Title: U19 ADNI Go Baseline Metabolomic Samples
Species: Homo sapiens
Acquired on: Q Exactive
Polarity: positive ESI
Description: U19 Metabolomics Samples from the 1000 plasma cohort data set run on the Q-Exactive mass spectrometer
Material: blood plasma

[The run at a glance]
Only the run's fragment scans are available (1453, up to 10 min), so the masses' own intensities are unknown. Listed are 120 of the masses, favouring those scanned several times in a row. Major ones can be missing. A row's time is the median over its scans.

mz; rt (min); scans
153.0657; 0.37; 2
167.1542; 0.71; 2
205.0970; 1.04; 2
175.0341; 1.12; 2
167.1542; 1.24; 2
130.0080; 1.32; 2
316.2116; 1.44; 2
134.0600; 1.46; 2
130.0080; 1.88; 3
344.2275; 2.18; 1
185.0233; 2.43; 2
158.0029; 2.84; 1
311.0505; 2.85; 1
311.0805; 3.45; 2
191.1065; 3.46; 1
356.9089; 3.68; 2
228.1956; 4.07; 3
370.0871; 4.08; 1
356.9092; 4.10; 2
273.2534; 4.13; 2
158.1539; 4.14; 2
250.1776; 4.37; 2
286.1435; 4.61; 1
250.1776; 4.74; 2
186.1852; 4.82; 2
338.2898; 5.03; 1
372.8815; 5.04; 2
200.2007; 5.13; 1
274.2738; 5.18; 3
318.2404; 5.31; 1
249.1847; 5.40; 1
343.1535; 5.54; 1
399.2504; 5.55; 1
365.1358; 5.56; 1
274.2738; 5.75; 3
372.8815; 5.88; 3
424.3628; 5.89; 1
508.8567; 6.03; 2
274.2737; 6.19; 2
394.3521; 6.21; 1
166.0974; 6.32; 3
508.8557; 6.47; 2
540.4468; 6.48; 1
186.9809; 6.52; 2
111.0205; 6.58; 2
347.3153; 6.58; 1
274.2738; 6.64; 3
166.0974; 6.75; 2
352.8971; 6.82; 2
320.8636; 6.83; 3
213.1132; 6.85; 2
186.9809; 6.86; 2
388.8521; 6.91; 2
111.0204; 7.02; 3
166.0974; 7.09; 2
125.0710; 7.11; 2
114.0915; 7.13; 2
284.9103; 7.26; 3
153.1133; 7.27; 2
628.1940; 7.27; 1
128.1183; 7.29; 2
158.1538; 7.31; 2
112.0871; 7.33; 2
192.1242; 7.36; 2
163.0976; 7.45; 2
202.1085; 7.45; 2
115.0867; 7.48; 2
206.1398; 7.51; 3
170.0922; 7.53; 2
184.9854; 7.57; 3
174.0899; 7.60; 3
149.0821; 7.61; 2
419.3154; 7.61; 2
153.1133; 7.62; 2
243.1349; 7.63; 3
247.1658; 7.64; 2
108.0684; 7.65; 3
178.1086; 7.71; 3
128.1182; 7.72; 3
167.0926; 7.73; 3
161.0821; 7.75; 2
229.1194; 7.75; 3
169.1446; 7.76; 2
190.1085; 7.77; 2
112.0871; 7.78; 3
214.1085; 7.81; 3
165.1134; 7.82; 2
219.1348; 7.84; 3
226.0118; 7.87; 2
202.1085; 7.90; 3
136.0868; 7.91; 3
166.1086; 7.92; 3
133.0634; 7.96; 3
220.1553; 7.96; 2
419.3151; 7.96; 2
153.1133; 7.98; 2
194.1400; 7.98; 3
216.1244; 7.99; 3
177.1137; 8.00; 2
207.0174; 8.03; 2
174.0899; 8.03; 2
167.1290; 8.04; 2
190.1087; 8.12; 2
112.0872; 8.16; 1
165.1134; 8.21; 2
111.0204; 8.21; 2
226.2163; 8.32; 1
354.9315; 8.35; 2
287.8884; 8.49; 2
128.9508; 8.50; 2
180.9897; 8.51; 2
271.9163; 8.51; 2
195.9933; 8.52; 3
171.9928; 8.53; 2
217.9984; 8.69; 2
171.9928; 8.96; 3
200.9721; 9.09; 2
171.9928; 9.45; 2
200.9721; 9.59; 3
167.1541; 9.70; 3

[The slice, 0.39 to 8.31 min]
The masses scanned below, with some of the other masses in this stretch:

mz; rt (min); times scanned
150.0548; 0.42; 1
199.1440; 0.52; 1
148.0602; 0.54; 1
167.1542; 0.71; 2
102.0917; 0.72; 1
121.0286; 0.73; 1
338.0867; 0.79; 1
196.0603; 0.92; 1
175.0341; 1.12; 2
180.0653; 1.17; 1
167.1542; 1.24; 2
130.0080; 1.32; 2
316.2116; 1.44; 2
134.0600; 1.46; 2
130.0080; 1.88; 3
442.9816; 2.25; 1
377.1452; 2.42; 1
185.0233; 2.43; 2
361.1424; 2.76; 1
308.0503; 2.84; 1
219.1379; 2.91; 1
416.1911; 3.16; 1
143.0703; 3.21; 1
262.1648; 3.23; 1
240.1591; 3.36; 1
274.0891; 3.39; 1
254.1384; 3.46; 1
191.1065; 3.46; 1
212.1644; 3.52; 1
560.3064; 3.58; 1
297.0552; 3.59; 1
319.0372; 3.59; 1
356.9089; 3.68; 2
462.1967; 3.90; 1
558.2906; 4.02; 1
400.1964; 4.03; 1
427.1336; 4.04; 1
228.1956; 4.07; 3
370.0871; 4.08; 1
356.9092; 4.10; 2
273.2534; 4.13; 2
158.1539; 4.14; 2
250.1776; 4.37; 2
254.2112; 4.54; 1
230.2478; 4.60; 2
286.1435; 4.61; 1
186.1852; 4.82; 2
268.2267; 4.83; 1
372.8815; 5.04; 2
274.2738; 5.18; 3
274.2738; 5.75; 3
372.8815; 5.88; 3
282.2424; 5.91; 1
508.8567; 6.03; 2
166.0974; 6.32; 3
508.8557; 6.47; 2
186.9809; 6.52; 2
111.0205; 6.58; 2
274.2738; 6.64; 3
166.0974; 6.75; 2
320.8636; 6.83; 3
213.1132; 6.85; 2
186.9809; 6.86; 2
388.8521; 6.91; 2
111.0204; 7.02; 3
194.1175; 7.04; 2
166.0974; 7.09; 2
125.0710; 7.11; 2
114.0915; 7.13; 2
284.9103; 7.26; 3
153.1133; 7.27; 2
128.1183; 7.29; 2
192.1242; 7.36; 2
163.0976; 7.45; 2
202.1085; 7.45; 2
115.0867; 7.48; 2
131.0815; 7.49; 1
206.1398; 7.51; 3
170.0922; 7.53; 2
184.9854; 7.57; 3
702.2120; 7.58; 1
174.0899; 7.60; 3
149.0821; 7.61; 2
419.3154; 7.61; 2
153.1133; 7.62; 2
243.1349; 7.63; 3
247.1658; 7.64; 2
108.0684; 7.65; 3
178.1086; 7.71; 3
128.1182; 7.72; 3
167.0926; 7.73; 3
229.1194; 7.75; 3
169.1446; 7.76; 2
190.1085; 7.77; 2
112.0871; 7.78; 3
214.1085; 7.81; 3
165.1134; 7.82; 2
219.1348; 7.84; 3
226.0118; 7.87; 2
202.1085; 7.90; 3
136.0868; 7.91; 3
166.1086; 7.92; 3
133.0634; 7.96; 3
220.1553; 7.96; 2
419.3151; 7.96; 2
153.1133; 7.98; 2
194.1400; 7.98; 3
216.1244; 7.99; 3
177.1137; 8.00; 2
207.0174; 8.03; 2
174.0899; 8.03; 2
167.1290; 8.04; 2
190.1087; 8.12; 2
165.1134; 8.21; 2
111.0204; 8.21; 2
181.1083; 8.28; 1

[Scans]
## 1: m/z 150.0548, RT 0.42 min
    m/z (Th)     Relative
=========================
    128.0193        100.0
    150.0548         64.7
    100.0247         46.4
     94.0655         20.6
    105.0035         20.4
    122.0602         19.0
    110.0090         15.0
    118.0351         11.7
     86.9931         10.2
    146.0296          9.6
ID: Best ion formula, uncertain: C8H8NO2+. May be an in-source fragment. Much of the strong signal is not assigned to this ion.

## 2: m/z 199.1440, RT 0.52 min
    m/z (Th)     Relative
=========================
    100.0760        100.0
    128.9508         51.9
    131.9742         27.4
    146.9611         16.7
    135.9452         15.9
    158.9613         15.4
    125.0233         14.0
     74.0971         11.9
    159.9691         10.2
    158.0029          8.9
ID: The ion is C10H19N2O2+. Much of the strong signal is not assigned to this ion.

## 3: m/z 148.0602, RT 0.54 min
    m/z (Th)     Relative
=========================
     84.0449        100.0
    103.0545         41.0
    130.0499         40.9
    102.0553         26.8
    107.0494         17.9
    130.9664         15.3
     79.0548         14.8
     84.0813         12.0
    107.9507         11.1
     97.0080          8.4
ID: Best structure, with high confidence: glutamic acid, NC(CCC(=O)O)C(=O)O (C5H9NO4, [M+H]+). Class: Carboxylic acids and derivatives.
Ranked candidates for C5H9NO4 [M+H]+:
glutamic acid, NC(CCC(=O)O)C(=O)O 91%
something else 9%
Peak assignments:
m/z 130.0499 C5H8NO3+
m/z 102.0553 C4H8NO2+
m/z 84.0449 C4H6NO+

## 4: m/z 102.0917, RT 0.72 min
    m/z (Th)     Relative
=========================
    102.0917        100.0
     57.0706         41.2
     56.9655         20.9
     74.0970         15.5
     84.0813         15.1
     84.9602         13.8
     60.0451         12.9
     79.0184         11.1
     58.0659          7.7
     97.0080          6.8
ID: The ion is C5H12NO+.
Peak assignments:
m/z 102.0917 precursor
m/z 84.0813 C5H10N+
m/z 74.0970 C4H12N+
m/z 60.0451 C2H6NO+
m/z 58.0659 C3H8N+
m/z 57.0706 C4H9+

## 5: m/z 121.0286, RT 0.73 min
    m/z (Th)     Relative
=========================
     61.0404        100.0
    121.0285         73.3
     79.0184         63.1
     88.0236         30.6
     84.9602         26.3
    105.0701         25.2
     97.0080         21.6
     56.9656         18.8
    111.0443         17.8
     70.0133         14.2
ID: Best ion formula, uncertain: C7H5O2+. May be an in-source fragment. Much of the strong signal is not assigned to this ion.

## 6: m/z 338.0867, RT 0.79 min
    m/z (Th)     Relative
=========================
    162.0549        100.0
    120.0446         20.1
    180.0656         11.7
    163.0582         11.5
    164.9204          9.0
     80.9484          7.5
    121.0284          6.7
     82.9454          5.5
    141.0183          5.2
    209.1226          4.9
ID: Best ion formula, uncertain: C15H16NO8+. Another ion of the same compound would help confirm this.
Peak assignments:
m/z 180.0656 C9H10NO3+
m/z 162.0549 C9H8NO2+
m/z 141.0183 C6H5O4+
m/z 121.0284 C7H5O2+
m/z 120.0446 C7H6NO+

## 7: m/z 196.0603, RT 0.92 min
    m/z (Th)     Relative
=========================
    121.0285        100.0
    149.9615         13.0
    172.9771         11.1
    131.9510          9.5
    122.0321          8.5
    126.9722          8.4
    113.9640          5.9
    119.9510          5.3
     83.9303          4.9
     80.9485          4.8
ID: The ion is C9H10NO4+.
Peak assignments:
m/z 121.0285 C7H5O2+

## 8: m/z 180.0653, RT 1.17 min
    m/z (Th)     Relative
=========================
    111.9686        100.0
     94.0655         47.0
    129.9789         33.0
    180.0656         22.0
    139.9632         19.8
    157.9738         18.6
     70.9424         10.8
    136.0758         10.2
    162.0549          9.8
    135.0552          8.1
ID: The ion is C9H10NO3+. Much of the strong signal is not assigned to this ion.

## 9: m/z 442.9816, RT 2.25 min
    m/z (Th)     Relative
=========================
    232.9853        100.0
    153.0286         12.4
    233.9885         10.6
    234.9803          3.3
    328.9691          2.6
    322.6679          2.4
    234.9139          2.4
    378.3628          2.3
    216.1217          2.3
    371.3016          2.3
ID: Likely inorganic or metal-containing ion.

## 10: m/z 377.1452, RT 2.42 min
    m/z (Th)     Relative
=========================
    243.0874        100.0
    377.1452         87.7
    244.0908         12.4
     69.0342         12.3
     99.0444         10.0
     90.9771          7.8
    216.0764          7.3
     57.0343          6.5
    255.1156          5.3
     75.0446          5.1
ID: [M+H]+ of C17H20N4O6, probably Riboflavin, Cc1cc2nc3c(=O)[nH]c(=O)nc-3n(CC(O)C(O)C(O)CO)c2cc1C. Class: Pteridines and derivatives.
Ranked candidates for C17H20N4O6 [M+H]+:
Riboflavin, Cc1cc2nc3c(=O)[nH]c(=O)nc-3n(CC(O)C(O)C(O)CO)c2cc1C 89%
something else 11%
Peak assignments:
m/z 377.1452 precursor
m/z 216.0764 C11H10N3O2+
m/z 99.0444 C5H7O2+
m/z 75.0446 C3H7O2+
m/z 69.0342 C4H5O+
m/z 57.0343 C3H5O+

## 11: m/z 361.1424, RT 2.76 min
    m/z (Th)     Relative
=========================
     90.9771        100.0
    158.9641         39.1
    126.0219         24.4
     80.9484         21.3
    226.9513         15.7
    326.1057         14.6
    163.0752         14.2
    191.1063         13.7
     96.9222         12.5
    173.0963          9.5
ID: The ion is C15H25N2O6S+. A better scan would help confirm this. Much of the strong signal is not assigned to this ion.

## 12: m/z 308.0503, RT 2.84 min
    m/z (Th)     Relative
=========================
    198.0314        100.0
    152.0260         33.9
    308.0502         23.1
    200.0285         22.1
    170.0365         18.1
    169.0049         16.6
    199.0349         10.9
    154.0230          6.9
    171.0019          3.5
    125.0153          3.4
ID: [M+H]+ of Clopidogrel carboxylic acid (C15H14ClNO2S); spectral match. O=C(O)C(c1ccccc1Cl)N1CCc2sccc2C1 Isomers are not excluded. Belongs to Carboxylic acids and derivatives.
Peak assignments:
m/z 308.0502 precursor
m/z 198.0314 C9H9ClNO2+
m/z 170.0365 C8H9ClNO+
m/z 169.0049 C8H6ClO2+ (piece *C(C(=O)O)c1ccccc1Cl)
m/z 152.0260 C8H7ClN+
m/z 125.0153 C7H6Cl+ chlorobenzyl

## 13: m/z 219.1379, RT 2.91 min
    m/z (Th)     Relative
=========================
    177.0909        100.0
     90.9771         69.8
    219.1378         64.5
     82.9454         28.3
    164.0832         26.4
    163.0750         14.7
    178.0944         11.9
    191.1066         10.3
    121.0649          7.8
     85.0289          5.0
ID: The ion is C14H19O2+. May be an in-source fragment.
Peak assignments:
m/z 219.1378 precursor
m/z 191.1066 C12H15O2+
m/z 177.0909 C11H13O2+
m/z 164.0832 C10H12O2+•
m/z 163.0750 C10H11O2+
m/z 121.0649 C8H9O+
m/z 85.0289 C4H5O2+

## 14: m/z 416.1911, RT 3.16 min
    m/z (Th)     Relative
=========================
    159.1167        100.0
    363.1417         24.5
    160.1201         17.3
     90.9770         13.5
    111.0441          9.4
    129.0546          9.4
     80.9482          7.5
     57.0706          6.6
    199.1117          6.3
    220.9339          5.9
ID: Ion C19H30NO9+, likely [M+NH4]+ of C19H26O9; structure open. A better scan would help confirm this.
Peak assignments:
m/z 199.1117 C14H15O+
m/z 159.1167 C12H15+
m/z 129.0546 C6H9O3+
m/z 111.0441 C6H7O2+
m/z 57.0706 C4H9+

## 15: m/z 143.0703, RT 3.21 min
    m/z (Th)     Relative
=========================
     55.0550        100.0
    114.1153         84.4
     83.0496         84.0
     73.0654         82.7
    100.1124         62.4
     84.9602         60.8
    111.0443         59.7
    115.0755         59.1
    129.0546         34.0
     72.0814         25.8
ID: The ion is C7H11O3+. May be an in-source fragment.
Peak assignments:
m/z 129.0546 C6H9O3+
m/z 115.0755 C6H11O2+
m/z 111.0443 C6H7O2+
m/z 83.0496 C5H7O+
m/z 73.0654 C4H9O+
m/z 55.0550 C4H7+

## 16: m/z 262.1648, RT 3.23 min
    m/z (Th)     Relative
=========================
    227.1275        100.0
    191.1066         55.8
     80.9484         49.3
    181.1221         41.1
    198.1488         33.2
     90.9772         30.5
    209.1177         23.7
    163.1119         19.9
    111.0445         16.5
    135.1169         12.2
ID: The ion is C12H24NO5+.
Peak assignments:
m/z 227.1275 C12H19O4+
m/z 209.1177 C12H17O3+
m/z 198.1488 C11H20NO2+
m/z 191.1066 C12H15O2+
m/z 181.1221 C11H17O2+
m/z 163.1119 C11H15O+
m/z 135.1169 C10H15+
m/z 111.0445 C6H7O2+

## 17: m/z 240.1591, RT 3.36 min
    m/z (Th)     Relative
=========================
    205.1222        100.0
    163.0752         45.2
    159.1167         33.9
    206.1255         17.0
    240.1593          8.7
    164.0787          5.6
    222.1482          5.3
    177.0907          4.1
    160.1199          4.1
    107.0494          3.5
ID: [M+NH4]+ of C13H18O3, probably 2-Hydroxyibuprofen, CC(C(=O)O)c1ccc(CC(C)(C)O)cc1. Class: Phenylpropanoic acids.
Ranked candidates for C13H18O3 [M+NH4]+:
2-Hydroxyibuprofen, CC(C(=O)O)c1ccc(CC(C)(C)O)cc1 82%
something else 18%
Peak assignments:
m/z 240.1593 precursor
m/z 222.1482 C13H20NO2+
m/z 205.1222 C13H17O2+
m/z 177.0907 C11H13O2+
m/z 163.0752 C10H11O2+ (piece *Cc1ccc(C(C)C(=O)O)cc1)
m/z 159.1167 C12H15+

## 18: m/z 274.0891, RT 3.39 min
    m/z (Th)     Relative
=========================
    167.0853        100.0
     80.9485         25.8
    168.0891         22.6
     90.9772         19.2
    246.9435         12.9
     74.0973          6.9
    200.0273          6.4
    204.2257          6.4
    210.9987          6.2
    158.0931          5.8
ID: The ion is C15H16NO2S+.
Peak assignments:
m/z 167.0853 C13H11+

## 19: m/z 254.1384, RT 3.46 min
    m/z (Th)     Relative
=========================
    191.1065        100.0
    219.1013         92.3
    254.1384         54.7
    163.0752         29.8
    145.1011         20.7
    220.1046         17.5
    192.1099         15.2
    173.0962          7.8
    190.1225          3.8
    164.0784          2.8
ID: The ion is C13H20NO4+. Class: Phenylpropanoic acids.
Peak assignments:
m/z 254.1384 precursor
m/z 219.1013 C13H15O3+
m/z 191.1065 C12H15O2+
m/z 173.0962 C12H13O+
m/z 163.0752 C10H11O2+
m/z 145.1011 C11H13+

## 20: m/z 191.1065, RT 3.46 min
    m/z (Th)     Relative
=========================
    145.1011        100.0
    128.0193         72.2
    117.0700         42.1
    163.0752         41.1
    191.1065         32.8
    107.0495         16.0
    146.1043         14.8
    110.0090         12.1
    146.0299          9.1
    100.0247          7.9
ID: The ion is C12H15O2+.
Ranked candidates for C12H14O2 [M+H]+:
2-(4-prop-2-enylphenyl)propanoic acid, C=CCc1ccc(C(C)C(=O)O)cc1 11%
something else 89%
Peak assignments:
m/z 191.1065 precursor
m/z 163.0752 C10H11O2+
m/z 145.1011 C11H13+
m/z 117.0700 C9H9+
m/z 107.0495 C7H7O+

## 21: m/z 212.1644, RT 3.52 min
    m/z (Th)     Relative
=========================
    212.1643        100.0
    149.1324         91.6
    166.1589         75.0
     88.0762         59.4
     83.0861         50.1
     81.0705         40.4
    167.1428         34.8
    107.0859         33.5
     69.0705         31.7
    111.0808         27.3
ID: The ion is C12H22NO2+.
Ranked candidates for C12H21NO2 [M+H]+:
azacyclotridecane-2,13-dione, O=C1CCCCCCCCCCC(=O)N1 10%
something else 90%
Peak assignments:
m/z 212.1643 precursor
m/z 167.1428 C11H19O+
m/z 166.1589 C11H20N+
m/z 149.1324 C11H17+
m/z 111.0808 C7H11O+
m/z 107.0859 C8H11+
m/z 88.0762 C4H10NO+
m/z 83.0861 C6H11+
m/z 81.0705 C6H9+
m/z 69.0705 C5H9+

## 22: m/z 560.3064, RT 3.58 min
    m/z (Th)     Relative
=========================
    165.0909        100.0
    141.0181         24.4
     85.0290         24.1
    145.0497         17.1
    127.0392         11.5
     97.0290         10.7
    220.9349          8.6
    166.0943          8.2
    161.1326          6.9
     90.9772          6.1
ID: Best ion formula, uncertain: C27H46NO11+.
Peak assignments:
m/z 165.0909 C10H13O2+
m/z 161.1326 C12H17+
m/z 145.0497 C6H9O4+
m/z 141.0181 C6H5O4+
m/z 127.0392 C6H7O3+
m/z 97.0290 C5H5O2+
m/z 85.0290 C4H5O2+

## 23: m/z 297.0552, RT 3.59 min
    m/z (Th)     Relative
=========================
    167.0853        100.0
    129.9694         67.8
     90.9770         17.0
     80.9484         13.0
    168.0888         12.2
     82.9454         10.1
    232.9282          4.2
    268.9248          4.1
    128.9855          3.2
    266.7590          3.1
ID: Candidate ion formulas, none certain: C14H15Cl2N2O+ 0.96. The first would be C14H14Cl2N2O as [M+H]+. Assuming C14H15Cl2N2O+: fragments: 167.0853 C13H11+, 82.9454 CHCl2+. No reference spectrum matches.

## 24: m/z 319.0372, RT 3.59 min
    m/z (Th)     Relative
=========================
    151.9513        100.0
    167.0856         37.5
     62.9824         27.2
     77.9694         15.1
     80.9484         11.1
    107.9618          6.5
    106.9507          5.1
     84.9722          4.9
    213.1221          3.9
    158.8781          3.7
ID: Likely inorganic or metal-containing ion.

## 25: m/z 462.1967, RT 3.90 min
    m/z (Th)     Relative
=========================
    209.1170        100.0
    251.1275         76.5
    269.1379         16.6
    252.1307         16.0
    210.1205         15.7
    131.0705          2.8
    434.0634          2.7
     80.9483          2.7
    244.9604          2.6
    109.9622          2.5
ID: Ion C20H32NO11+, likely [M+NH4]+ of C20H28O11; structure open.
Peak assignments:
m/z 269.1379 C14H21O5+
m/z 251.1275 C14H19O4+
m/z 209.1170 C12H17O3+

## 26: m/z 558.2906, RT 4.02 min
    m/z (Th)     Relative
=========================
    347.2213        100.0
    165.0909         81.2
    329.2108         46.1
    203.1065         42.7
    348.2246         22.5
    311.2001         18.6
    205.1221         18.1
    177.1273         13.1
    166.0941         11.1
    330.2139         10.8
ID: Ion C27H44NO11+, likely [M+NH4]+ of C27H40O11; structure open.
Peak assignments:
m/z 347.2213 C21H31O4+
m/z 329.2108 C21H29O3+
m/z 205.1221 C13H17O2+
m/z 203.1065 C13H15O2+
m/z 177.1273 C12H17O+
m/z 165.0909 C10H13O2+

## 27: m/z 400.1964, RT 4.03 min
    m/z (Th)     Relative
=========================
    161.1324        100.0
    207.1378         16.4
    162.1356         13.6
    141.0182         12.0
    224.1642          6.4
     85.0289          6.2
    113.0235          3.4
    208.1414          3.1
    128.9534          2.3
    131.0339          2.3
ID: Likely CC(C)Cc1ccc(C(C)C(=O)OC2OC(C(=O)O)C(O)C(O)C2O)cc1 or a close isomer (C19H26O8, [M+NH4]+). Class: Organooxygen compounds.
Peak assignments:
m/z 224.1642 C13H22NO2+
m/z 207.1378 C13H19O2+
m/z 161.1324 C12H17+
m/z 141.0182 C6H5O4+
m/z 85.0289 C4H5O2+

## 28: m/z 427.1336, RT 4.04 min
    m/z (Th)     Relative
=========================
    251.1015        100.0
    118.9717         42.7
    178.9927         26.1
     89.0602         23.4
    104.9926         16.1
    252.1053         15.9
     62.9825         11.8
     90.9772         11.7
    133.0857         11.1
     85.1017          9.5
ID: Comes out with scan 27, and the two masses fit one molecule, C19H26O8, as [M+NH4]+ there and [M+2Na-H]+ here. Going by this scan only: Losses from the precursor: C6H8O6 to 251.1015. Low-mass fragments fit 133.0857 C6H13O3+, 89.0602 C4H9O2+. Often a marker: 89.0602 (polyethylene glycol unit); isomers are possible. No confident formula. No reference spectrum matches.

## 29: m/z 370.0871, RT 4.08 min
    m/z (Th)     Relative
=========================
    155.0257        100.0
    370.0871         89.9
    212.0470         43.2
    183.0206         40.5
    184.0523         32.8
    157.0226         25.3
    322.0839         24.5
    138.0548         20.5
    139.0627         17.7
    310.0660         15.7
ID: Ion C17H21ClNO4S+, likely [M+H]+ of C17H20ClNO4S; structure open. Class: Carboxylic acids and derivatives.
Ranked candidates for C17H20ClNO4S [M+H]+:
COC(=O)C(c1ccccc1Cl)N1CCC(SC)C(=CC(=O)O)C1 (in silico) 17%
something else 83%
Peak assignments:
m/z 370.0871 precursor
m/z 322.0839 C16H17ClNO4+
m/z 310.0660 C15H17ClNO2S+
m/z 212.0470 C10H11ClNO2+
m/z 184.0523 C9H11ClNO+
m/z 183.0206 C9H8ClO2+
m/z 155.0257 C8H8ClO+
m/z 139.0627 C7H9NO2+•
m/z 138.0548 C7H8NO2+

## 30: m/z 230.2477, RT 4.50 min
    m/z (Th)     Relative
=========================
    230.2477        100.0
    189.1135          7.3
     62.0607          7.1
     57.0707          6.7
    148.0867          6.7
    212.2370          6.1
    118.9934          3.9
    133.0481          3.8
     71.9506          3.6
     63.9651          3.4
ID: Best ion formula, uncertain: C14H32NO+.

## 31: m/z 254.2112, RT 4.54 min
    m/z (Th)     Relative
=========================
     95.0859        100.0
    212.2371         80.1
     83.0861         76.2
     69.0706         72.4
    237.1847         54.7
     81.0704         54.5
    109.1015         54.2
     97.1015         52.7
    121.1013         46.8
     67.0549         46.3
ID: The ion is C15H28NO2+.
Peak assignments:
m/z 237.1847 C15H25O2+
m/z 121.1013 C9H13+
m/z 109.1015 C8H13+
m/z 97.1015 C7H13+
m/z 95.0859 C7H11+
m/z 83.0861 C6H11+
m/z 81.0704 C6H9+
m/z 69.0706 C5H9+
m/z 67.0549 C5H7+

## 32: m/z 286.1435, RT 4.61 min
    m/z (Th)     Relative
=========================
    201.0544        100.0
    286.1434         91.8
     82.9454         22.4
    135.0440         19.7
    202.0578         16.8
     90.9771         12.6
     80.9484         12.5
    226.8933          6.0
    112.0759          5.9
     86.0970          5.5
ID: The ion is C17H20NO3+. Class: Benzodioxoles.
Peak assignments:
m/z 286.1434 precursor
m/z 201.0544 C12H9O3+
m/z 135.0440 C8H7O2+
m/z 112.0759 C6H10NO+
m/z 86.0970 C5H12N+

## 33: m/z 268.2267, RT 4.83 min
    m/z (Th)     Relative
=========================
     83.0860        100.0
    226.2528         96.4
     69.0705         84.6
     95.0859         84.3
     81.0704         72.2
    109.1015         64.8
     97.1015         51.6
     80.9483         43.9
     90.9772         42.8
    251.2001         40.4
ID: The ion is C16H30NO2+.
Peak assignments:
m/z 251.2001 C16H27O2+
m/z 109.1015 C8H13+
m/z 97.1015 C7H13+
m/z 95.0859 C7H11+
m/z 83.0860 C6H11+
m/z 81.0704 C6H9+
m/z 69.0705 C5H9+

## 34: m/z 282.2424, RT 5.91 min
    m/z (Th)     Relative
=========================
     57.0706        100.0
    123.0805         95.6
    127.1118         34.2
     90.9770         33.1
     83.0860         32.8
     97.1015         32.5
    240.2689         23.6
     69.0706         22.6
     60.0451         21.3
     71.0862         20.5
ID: The ion is C17H32NO2+.
Peak assignments:
m/z 127.1118 C8H15O+
m/z 123.0805 C8H11O+
m/z 97.1015 C7H13+
m/z 83.0860 C6H11+
m/z 71.0862 C5H11+
m/z 69.0706 C5H9+
m/z 57.0706 C4H9+

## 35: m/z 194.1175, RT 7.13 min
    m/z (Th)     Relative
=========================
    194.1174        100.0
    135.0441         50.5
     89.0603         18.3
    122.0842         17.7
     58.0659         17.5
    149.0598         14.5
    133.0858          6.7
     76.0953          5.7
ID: The ion is C11H16NO2+.
Ranked candidates:
(3-carboxyphenyl)methyl-trimethylazanium, C[N+](C)(C)Cc1cccc(C(=O)O)c1 as [M]+ 22%
(4-carboxyphenyl)methyl-trimethylazanium, C[N+](C)(C)Cc1ccc(C(=O)O)cc1 as [M]+ 17%
1,3-Benzodioxolylbutanamine, CCC(N)Cc1ccc2c(c1)OCO2 as [M+H]+ 11%
C[N+](C)(C)CC(=O)c1ccc(O)cc1 as [M]+ (in silico) 3%
something else 47%
Peak assignments:
m/z 194.1174 precursor
m/z 149.0598 C9H9O2+
m/z 135.0441 C8H7O2+
m/z 58.0659 C3H8N+

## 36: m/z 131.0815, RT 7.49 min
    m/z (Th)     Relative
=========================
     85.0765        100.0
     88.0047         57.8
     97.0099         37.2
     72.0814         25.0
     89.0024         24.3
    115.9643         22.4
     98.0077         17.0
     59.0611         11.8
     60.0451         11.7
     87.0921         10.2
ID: Ion C5H11N2O2+, likely [M+H]+ of C5H10N2O2; structure open.
Peak assignments:
m/z 87.0921 C4H11N2+
m/z 85.0765 C4H9N2+
m/z 72.0814 C4H10N+
m/z 60.0451 C2H6NO+
m/z 59.0611 C2H7N2+

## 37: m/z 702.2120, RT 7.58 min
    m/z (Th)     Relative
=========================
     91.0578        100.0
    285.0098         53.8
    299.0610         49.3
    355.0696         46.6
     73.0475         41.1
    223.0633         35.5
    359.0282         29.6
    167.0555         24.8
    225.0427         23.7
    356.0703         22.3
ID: Likely siloxane background ion.

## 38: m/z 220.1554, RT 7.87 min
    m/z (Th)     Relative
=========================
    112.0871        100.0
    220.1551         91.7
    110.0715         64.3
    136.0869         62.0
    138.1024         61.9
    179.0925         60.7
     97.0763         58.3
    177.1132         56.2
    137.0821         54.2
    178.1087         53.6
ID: Best ion formula, uncertain: C11H18N5+.
Peak assignments:
m/z 220.1551 precursor
m/z 178.1087 C8H12N5+
m/z 138.1024 C7H12N3+
m/z 137.0821 C6H9N4+
m/z 136.0869 C7H10N3+
m/z 112.0871 C5H10N3+
m/z 110.0715 C5H8N3+
m/z 97.0763 C5H9N2+

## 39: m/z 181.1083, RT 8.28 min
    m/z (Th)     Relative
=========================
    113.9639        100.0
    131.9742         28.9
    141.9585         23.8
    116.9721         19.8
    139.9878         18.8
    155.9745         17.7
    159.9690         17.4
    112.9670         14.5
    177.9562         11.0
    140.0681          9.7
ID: Best ion formula, uncertain: C8H13N4O+. Another ion of the same compound would help confirm this. Much of the strong signal is not assigned to this ion.

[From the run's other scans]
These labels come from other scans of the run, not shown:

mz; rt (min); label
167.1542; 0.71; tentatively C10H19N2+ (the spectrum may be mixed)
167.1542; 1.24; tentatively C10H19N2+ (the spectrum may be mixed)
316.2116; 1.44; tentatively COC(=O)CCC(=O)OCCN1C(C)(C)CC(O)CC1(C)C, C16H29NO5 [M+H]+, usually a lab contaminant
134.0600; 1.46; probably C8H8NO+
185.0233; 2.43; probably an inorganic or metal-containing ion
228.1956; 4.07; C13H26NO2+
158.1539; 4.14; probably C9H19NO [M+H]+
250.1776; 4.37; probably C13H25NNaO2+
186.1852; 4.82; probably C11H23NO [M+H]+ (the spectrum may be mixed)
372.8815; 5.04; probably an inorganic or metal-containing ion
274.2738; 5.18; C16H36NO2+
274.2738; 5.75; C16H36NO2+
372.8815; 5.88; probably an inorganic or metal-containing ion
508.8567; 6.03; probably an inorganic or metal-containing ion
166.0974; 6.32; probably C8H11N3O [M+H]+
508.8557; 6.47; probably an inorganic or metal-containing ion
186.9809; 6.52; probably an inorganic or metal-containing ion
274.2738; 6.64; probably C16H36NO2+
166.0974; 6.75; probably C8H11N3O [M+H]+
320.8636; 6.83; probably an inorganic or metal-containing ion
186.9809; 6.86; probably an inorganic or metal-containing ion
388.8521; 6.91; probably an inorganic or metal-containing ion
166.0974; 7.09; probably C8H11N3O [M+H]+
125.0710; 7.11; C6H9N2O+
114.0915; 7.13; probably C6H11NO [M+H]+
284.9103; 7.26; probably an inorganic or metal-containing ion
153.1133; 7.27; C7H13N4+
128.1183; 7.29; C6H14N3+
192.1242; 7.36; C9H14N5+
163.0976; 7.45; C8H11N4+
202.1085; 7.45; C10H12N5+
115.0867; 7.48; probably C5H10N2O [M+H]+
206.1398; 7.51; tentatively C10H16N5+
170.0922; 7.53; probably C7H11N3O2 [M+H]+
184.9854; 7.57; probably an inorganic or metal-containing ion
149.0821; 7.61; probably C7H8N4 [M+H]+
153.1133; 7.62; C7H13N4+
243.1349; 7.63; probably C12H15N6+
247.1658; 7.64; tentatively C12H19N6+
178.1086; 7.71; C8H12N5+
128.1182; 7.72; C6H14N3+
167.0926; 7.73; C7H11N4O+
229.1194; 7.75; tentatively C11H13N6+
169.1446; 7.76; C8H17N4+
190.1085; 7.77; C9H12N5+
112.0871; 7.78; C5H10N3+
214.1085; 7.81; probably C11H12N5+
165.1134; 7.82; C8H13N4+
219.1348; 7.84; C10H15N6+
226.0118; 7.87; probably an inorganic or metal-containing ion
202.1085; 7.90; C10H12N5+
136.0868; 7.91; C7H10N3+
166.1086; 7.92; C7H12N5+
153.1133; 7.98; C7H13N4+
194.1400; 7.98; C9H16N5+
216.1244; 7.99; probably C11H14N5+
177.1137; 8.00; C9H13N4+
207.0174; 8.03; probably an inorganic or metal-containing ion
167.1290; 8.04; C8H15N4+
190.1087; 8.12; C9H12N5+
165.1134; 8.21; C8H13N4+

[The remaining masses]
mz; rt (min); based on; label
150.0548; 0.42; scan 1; tentatively C8H8NO2+ (the spectrum may be mixed)
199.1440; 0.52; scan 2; probably C10H19N2O2+ (the spectrum may be mixed)
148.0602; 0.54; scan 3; glutamic acid, C5H9NO4 [M+H]+
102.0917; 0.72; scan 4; C5H12NO+
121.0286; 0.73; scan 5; tentatively C7H5O2+ (the spectrum may be mixed)
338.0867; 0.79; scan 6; tentatively C15H16NO8+
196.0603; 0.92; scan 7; C9H10NO4+
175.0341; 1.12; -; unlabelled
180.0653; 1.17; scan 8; probably C9H10NO3+ (the spectrum may be mixed)
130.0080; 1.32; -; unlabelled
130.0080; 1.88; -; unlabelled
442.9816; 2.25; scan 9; probably an inorganic or metal-containing ion
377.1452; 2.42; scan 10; likely Riboflavin, C17H20N4O6 [M+H]+
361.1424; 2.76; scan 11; probably C15H25N2O6S+ (the spectrum may be mixed)
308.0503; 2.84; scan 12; putatively Clopidogrel carboxylic acid, C15H14ClNO2S [M+H]+
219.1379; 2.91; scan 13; C14H19O2+
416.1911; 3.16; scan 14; probably C19H26O9 [M+NH4]+
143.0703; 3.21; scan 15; C7H11O3+
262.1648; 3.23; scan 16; C12H24NO5+
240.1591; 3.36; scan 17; likely 2-Hydroxyibuprofen, C13H18O3 [M+NH4]+
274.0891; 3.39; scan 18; C15H16NO2S+
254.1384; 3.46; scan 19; C13H20NO4+
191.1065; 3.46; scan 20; C12H15O2+
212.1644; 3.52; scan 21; C12H22NO2+
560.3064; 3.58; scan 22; tentatively C27H46NO11+
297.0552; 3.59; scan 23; unlabelled
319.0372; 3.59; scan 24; probably an inorganic or metal-containing ion
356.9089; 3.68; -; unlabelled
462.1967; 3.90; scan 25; probably C20H28O11 [M+NH4]+
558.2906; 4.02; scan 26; probably C27H40O11 [M+NH4]+
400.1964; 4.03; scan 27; likely CC(C)Cc1ccc(C(C)C(=O)OC2OC(C(=O)O)C(O)C(O)C2O)cc1 or an isomer, C19H26O8 [M+NH4]+
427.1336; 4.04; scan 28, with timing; probably [M+2Na-H]+ of the molecule that gives 400.1964 (C19H26O8)
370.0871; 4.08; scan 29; probably C17H20ClNO4S [M+H]+
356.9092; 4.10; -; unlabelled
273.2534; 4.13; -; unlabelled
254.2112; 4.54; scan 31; C15H28NO2+
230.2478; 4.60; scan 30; tentatively C14H32NO+
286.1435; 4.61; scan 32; C17H20NO3+
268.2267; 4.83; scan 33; C16H30NO2+
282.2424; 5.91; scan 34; C17H32NO2+
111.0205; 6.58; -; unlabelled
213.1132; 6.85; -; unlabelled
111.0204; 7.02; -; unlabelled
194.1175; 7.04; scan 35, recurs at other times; C11H16NO2+ (perhaps background, or a peak's tail)
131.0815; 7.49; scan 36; probably C5H10N2O2 [M+H]+
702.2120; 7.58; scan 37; probably a siloxane background ion
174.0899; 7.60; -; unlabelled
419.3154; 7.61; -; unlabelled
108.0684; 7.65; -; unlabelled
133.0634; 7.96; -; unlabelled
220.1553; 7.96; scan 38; tentatively C11H18N5+
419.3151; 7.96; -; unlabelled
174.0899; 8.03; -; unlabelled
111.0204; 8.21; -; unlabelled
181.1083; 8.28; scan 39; tentatively C8H13N4O+ (the spectrum may be mixed)

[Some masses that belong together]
- At 4.03 min, 2 masses probably come from one molecule, likely CC(C)Cc1ccc(C(C)C(=O)OC2OC(C(=O)O)C(O)C(O)C2O)cc1 or an isomer (C19H26O8): 400.1964 [M+NH4]+ and 427.1336 [M+2Na-H]+.